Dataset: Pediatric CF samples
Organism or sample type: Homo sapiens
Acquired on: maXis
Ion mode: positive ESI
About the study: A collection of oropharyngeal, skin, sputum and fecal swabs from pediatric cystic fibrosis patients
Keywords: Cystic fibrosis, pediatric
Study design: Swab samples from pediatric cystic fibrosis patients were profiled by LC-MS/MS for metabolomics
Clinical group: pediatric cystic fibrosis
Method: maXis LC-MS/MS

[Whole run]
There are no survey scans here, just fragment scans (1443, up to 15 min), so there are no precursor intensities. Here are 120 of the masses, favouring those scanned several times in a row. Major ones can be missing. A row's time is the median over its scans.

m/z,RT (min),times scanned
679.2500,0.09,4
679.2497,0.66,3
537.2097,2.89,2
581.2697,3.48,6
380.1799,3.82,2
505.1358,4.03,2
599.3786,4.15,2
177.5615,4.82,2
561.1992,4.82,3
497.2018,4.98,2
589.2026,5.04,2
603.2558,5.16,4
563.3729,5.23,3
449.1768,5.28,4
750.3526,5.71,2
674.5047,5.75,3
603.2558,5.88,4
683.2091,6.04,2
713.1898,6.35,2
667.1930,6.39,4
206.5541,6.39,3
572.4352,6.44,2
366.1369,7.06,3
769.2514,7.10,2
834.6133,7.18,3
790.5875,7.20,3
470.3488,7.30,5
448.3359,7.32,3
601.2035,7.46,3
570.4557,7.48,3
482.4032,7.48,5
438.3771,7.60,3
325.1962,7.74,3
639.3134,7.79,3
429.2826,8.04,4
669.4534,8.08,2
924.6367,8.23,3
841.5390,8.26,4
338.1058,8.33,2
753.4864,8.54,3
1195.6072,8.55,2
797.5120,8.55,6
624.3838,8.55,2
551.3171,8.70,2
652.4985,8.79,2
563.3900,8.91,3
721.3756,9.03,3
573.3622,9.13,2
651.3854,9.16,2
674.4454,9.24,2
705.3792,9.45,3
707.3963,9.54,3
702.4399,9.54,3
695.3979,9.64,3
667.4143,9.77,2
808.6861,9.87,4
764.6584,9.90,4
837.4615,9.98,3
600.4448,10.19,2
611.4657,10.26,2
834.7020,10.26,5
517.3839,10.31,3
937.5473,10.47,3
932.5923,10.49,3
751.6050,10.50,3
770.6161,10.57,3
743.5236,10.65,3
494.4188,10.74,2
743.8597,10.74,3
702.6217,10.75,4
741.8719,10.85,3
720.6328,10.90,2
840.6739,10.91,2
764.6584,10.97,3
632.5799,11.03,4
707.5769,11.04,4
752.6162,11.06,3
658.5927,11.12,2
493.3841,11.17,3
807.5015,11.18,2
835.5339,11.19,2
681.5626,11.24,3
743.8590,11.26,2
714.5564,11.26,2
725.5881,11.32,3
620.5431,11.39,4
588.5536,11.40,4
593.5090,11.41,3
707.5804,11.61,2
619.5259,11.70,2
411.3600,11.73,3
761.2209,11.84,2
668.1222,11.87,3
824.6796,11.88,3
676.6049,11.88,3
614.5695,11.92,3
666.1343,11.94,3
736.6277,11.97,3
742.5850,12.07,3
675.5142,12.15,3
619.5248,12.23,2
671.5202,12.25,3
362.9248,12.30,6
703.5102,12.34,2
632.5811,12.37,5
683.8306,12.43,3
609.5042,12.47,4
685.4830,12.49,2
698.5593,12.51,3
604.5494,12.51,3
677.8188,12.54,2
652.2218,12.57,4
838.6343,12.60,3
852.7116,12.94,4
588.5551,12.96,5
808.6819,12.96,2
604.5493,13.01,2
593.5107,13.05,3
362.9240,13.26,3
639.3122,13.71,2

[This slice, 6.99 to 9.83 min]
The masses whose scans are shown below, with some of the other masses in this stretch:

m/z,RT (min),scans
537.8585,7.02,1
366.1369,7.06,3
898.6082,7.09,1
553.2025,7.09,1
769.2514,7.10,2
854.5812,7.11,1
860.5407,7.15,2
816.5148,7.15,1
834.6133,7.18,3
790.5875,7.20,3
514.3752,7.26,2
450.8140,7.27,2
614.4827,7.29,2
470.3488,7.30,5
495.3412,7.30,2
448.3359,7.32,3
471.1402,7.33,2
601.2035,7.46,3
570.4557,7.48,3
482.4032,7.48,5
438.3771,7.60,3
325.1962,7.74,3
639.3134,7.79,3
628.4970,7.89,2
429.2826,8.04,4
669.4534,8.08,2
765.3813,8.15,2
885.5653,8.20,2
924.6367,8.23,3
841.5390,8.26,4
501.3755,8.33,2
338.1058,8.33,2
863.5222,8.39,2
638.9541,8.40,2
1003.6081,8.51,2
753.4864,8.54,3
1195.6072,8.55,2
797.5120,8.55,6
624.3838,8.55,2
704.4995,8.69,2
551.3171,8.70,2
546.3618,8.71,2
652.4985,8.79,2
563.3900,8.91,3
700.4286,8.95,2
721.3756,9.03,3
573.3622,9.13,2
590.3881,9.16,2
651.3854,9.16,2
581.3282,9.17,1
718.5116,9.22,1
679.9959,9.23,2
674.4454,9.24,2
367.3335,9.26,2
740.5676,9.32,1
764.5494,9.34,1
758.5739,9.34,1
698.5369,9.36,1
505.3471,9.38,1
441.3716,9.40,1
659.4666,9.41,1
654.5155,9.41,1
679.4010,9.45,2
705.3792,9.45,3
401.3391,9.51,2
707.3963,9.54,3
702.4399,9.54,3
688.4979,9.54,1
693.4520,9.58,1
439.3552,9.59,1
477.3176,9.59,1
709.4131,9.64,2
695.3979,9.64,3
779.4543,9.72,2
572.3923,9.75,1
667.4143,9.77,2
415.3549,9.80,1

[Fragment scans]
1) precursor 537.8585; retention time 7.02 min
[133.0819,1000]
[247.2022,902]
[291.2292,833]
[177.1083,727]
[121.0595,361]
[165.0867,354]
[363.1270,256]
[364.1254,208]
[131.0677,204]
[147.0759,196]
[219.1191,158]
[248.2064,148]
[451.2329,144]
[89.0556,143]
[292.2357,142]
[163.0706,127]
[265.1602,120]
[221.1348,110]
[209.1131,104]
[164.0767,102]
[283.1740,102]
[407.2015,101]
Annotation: By mass alone: 147.0759 C5H11N2O3+. No confident formula. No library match.

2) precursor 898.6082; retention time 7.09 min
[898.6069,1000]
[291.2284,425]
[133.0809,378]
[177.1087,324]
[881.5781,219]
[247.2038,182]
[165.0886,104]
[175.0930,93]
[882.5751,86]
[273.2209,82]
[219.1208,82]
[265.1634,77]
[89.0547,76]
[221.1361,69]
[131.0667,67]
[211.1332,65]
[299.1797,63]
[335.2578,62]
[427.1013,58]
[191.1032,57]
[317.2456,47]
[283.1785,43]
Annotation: Tentative composition C45H88NO16+. A better scan would help confirm this.

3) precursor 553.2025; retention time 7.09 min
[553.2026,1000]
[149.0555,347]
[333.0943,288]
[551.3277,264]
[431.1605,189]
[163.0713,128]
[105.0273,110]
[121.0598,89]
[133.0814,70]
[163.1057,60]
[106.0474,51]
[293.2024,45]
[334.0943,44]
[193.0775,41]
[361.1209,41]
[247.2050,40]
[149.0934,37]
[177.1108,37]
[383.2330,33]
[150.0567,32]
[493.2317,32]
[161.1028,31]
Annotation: Tentative composition C28H34NaO10+. A better scan would help confirm this.

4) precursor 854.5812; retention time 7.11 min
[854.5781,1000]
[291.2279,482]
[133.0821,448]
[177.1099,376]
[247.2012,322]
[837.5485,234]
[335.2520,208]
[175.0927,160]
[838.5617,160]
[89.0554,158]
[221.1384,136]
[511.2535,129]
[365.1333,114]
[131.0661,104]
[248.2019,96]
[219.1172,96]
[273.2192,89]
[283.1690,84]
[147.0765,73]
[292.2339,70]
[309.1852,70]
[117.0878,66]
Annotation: Tentative composition C43H84NO15+. A better scan would help confirm this. Much of the strong signal is not assigned to this ion.

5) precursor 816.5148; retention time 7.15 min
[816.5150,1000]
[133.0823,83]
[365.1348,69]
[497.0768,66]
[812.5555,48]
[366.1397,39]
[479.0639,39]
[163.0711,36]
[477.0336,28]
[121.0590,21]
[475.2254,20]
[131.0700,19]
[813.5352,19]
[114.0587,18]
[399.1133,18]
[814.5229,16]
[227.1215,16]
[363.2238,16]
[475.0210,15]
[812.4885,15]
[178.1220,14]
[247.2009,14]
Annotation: Tentative composition C46H75NO9P+. A better scan would help confirm this.

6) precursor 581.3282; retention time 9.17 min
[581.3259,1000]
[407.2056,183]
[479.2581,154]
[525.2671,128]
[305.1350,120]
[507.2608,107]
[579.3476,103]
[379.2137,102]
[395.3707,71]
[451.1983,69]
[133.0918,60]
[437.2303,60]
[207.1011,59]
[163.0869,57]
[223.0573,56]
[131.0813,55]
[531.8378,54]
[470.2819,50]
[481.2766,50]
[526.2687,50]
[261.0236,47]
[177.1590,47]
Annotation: Losses from the precursor: C4H8 to 525.2671. By mass alone: 131.0813 C5H11N2O2+. No confident formula. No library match.

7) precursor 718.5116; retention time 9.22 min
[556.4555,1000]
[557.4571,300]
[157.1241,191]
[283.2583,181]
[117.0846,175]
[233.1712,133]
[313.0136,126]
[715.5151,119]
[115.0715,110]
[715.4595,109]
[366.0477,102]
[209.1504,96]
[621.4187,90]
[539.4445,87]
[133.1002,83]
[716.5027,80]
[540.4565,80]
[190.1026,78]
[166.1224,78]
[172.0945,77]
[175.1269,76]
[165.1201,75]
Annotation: By mass alone: 166.1224 C10H16NO+, 133.1002 C10H13+. No confident formula. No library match.

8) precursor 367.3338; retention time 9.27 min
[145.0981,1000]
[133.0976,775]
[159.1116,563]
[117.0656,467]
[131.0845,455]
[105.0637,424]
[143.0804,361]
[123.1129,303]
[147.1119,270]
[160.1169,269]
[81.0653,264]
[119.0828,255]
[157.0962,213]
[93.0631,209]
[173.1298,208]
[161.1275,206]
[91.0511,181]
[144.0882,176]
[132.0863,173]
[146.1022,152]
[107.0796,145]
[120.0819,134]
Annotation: By mass alone: 147.1119 C6H15N2O2+, 143.0804 C6H11N2O2+, 131.0845 C10H11+, 117.0656 C4H9N2O2+. No confident formula. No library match.

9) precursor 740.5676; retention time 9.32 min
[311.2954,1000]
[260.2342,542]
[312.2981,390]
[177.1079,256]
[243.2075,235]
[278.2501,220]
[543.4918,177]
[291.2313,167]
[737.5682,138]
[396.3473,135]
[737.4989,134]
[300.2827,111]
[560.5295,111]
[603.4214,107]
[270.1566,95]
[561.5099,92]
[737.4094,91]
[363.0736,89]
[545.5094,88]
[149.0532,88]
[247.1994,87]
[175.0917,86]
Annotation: Tentative composition C42H78NO9+. A better scan would help confirm this.

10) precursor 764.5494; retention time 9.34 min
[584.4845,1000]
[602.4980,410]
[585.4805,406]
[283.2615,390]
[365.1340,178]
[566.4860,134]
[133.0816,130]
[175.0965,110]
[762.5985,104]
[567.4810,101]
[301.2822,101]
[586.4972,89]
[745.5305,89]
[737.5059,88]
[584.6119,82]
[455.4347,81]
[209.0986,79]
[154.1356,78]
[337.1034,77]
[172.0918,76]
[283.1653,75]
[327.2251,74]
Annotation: Losses from the precursor: C6H10O5 to 602.4980, C6H12O6 to 584.4845. No confident formula. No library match.

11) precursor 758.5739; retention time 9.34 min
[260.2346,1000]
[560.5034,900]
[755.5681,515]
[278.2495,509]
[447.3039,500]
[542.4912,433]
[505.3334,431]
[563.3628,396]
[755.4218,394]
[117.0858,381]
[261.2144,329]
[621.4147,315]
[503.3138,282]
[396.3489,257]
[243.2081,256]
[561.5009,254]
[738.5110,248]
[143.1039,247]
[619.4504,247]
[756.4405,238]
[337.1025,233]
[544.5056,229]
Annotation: No confident formula. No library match.

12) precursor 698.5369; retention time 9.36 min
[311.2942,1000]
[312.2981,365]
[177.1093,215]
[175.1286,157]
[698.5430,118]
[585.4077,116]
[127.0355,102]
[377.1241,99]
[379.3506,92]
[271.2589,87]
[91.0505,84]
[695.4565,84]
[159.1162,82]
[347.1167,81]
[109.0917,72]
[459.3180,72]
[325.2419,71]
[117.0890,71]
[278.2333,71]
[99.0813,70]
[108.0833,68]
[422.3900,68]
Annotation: Likely formula C36H72O11 ([M+NH4]+, ion C36H76NO11+). A better scan would help confirm this.
Chance of each structure for C36H72O11 [M+NH4]+:
CCCCCCCCCCCCCCCCCC(=O)OCCOCCOCCOCCOCCOCCOCCOCCOCCO 0.24
none of these 0.76
Peak assignments:
159.1162: C12H15+
311.2942: C20H39O2+
698.5430: C36H76NO11+ (precursor)

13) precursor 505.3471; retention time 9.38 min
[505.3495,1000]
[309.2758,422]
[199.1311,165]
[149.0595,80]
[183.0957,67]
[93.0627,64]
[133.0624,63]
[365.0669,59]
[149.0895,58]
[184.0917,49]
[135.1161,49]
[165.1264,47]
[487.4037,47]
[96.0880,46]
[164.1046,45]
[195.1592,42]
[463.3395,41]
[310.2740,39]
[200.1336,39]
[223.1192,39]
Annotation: Tentative composition C28H50NaO6+. A better scan would help confirm this.
Peak assignments:
133.0624: C7H10NaO+
135.1161: C10H15+
149.0595: C9H9O2+
165.1264: C11H17O+
309.2758: C18H38NaO2+
505.3495: C28H50NaO6+ (precursor)

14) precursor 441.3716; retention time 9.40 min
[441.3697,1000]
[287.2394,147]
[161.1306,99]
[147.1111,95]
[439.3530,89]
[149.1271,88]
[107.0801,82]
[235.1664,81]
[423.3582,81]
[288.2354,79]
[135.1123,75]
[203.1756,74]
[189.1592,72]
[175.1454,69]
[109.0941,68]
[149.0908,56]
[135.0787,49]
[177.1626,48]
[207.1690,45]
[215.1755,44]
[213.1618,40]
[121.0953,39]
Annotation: Ion formula C30H49O2+; adduct and structure open.

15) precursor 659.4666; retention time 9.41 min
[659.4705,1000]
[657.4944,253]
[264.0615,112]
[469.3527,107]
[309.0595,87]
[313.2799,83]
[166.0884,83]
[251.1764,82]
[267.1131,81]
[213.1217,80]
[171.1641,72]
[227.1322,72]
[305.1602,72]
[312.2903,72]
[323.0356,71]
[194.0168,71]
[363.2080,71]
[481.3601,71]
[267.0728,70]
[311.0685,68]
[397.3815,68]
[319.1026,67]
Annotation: Tentative composition C34H68NaO10+. Another ion of the same compound would help confirm this.

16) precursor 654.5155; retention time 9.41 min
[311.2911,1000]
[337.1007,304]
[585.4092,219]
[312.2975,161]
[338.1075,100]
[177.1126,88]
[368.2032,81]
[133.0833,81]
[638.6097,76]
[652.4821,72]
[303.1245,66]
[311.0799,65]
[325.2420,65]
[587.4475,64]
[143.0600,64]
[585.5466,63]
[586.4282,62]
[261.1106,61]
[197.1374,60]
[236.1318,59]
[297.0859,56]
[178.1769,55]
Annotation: Tentative composition C34H72NO10+. A better scan would help confirm this. Much of the strong signal is not assigned to this ion.

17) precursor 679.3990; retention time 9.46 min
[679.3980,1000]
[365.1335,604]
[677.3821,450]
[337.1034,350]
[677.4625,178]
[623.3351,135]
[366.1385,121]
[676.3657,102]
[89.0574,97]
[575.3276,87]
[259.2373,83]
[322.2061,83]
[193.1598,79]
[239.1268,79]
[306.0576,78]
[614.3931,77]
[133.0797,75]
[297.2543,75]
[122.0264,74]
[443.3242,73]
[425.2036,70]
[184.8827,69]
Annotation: Losses from the precursor: C4H8 to 623.3351. No confident formula. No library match.

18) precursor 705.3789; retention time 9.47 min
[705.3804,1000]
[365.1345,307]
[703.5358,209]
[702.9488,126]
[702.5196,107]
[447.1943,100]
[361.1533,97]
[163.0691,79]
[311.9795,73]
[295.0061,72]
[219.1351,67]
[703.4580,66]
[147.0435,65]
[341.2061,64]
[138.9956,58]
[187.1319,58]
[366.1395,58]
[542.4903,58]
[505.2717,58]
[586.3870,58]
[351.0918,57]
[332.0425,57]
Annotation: Tentative composition C36H58NaO12+. A better scan would help confirm this.

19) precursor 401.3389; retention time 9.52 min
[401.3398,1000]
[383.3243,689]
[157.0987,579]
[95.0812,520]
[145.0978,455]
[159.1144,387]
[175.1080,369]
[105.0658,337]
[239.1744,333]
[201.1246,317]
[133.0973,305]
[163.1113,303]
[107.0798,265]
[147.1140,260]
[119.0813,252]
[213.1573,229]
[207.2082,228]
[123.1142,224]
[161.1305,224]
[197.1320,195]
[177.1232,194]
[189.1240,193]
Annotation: Tentative composition C27H45O2+. Much of the strong signal is not assigned to this ion.

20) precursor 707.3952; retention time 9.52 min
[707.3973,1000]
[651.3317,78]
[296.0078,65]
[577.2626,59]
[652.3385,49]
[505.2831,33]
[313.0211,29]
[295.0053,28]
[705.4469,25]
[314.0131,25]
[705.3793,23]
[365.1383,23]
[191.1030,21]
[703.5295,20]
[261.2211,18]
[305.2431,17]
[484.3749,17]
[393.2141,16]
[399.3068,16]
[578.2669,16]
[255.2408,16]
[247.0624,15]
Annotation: Tentative composition C36H60NaO12+.
Peak assignments:
191.1030: C10H16NaO2+
261.2211: C18H29O+
295.0053: C10H8NaO9+
305.2431: C18H34NaO2+
365.1383: C22H21O5+
399.3068: C21H44NaO5+
577.2626: C28H42NaO11+
651.3317: C32H52NaO12+
652.3385: C32H53NaO12+•
707.3973: C36H60NaO12+ (precursor)

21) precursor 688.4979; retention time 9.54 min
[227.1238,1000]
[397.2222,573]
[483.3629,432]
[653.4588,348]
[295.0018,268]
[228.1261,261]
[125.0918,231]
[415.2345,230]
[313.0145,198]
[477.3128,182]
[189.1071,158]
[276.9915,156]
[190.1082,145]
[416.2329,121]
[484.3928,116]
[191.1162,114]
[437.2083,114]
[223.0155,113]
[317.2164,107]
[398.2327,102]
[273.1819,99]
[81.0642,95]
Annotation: Ion formula C37H70NO10+; adduct and structure open. A better scan would help confirm this. Much of the strong signal is not assigned to this ion.

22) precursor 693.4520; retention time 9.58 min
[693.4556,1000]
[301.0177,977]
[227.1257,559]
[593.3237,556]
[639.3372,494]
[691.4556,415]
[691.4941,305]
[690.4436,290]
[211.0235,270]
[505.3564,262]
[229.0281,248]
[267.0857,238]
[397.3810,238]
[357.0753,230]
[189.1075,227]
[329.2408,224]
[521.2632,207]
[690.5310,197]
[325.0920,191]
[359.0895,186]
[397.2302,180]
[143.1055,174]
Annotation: Ion formula C37H66NaO10+; adduct and structure open. A better scan would help confirm this.

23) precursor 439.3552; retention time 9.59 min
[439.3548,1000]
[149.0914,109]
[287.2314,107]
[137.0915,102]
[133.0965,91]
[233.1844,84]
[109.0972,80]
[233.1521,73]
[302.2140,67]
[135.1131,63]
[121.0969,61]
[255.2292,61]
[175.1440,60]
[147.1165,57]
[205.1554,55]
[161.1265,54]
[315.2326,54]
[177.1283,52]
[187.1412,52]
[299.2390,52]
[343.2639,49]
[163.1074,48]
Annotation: Ion formula C30H47O2+; adduct and structure open.

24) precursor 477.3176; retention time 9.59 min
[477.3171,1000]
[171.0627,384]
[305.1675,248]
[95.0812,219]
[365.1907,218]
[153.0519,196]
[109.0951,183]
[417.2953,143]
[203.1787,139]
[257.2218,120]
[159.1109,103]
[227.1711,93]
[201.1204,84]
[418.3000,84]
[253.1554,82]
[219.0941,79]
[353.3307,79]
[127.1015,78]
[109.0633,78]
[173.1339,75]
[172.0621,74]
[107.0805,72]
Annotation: Tentative composition C26H46NaO6+.

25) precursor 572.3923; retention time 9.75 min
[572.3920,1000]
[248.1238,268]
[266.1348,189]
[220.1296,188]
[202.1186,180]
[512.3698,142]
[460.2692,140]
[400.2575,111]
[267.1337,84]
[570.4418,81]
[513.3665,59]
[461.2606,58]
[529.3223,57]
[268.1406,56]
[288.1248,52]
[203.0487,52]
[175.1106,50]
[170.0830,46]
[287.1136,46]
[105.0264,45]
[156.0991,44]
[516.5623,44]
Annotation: Losses from the precursor: C2H4O2 to 512.3698. No confident formula. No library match.

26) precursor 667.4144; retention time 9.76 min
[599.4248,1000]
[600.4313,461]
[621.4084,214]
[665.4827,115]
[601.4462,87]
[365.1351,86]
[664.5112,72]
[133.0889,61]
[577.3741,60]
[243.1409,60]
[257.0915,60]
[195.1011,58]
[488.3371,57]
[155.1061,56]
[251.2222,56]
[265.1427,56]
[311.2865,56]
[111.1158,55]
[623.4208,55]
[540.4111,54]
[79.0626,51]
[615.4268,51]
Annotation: Tentative composition C38H60NaO8+. A better scan would help confirm this.
Peak assignments:
111.1158: C8H15+
155.1061: C9H15O2+
195.1011: C11H15O3+
265.1427: C15H21O4+
365.1351: C20H22NaO5+
577.3741: C33H53O8+
615.4268: C37H59O7+
621.4084: C37H58NaO6+

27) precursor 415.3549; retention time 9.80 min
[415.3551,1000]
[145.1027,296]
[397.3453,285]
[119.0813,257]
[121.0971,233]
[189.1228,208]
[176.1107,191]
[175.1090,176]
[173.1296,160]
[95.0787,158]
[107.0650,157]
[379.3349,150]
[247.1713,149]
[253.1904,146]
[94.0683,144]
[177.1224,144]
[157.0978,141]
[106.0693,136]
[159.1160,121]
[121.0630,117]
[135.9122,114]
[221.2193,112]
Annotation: Tentative composition C28H47O2+. Much of the strong signal is not assigned to this ion.

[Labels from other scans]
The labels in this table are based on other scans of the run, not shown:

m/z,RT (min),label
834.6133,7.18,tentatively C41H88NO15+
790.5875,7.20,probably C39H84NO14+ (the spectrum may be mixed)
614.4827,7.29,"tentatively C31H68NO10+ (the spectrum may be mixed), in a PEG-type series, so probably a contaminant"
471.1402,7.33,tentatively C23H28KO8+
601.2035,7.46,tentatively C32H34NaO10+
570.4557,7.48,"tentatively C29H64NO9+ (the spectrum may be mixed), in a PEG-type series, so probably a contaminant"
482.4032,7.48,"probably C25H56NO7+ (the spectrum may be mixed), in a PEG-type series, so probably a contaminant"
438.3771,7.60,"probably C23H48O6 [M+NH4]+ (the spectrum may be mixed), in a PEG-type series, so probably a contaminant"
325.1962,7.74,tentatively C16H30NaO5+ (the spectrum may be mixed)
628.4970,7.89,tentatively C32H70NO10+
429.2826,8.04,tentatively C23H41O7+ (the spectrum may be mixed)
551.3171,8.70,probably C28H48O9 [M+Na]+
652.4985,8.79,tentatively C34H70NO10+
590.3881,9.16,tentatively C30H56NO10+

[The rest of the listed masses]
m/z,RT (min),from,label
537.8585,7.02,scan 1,no label
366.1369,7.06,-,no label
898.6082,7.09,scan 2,tentatively C45H88NO16+
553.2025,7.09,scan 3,tentatively C28H34NaO10+
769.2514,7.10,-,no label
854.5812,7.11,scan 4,tentatively C43H84NO15+ (the spectrum may be mixed)
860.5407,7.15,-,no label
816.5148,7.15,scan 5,tentatively C46H75NO9P+
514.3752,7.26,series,"likely a PEG-type polymer or detergent, one of a series 44.026 Da apart in neutral mass"
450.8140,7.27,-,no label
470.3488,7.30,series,"likely a PEG-type polymer or detergent, one of a series 44.026 Da apart in neutral mass"
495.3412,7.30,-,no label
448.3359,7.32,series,"likely a PEG-type polymer or detergent, one of a series 44.026 Da apart in neutral mass"
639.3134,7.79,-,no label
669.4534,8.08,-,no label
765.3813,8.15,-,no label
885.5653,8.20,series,"likely a PEG-type polymer or detergent, one of a series 44.026 Da apart in neutral mass"
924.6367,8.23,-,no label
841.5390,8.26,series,"likely a PEG-type polymer or detergent, one of a series 44.026 Da apart in neutral mass"
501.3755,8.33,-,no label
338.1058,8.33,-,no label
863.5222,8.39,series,"likely a PEG-type polymer or detergent, one of a series 44.026 Da apart in neutral mass"
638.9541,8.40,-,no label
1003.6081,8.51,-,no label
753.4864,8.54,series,"likely a PEG-type polymer or detergent, one of a series 44.026 Da apart in neutral mass"
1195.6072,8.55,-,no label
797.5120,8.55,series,"likely a PEG-type polymer or detergent, one of a series 44.026 Da apart in neutral mass"
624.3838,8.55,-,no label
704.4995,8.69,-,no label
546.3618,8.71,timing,probably [M+NH4]+ of the molecule that gives 551.3171 (C28H48O9)
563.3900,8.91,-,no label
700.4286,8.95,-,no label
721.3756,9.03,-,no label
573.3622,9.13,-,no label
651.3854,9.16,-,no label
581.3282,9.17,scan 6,no label
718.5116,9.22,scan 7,no label
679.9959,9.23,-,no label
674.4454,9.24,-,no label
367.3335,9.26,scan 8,no label
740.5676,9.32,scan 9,tentatively C42H78NO9+
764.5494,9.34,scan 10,no label
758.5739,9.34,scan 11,no label
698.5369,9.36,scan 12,probably C36H72O11 [M+NH4]+
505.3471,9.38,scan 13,tentatively C28H50NaO6+
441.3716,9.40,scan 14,probably C30H49O2+
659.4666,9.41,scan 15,tentatively C34H68NaO10+
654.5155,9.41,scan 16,tentatively C34H72NO10+ (the spectrum may be mixed)
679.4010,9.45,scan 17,no label
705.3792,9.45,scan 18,tentatively C36H58NaO12+
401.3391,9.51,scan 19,tentatively C27H45O2+ (the spectrum may be mixed)
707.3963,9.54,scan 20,tentatively C36H60NaO12+
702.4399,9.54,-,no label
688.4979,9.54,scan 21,probably C37H70NO10+ (the spectrum may be mixed)
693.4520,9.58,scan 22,probably C37H66NaO10+
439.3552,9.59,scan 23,probably C30H47O2+
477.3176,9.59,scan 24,tentatively C26H46NaO6+
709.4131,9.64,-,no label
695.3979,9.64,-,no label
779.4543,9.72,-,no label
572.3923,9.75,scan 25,no label
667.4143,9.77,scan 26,tentatively C38H60NaO8+
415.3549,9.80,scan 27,tentatively C28H47O2+ (the spectrum may be mixed)

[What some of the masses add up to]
- At 8.70 min, 2 masses probably come from one molecule, C28H48O9: 551.3171 [M+Na]+ and 546.3618 [M+NH4]+.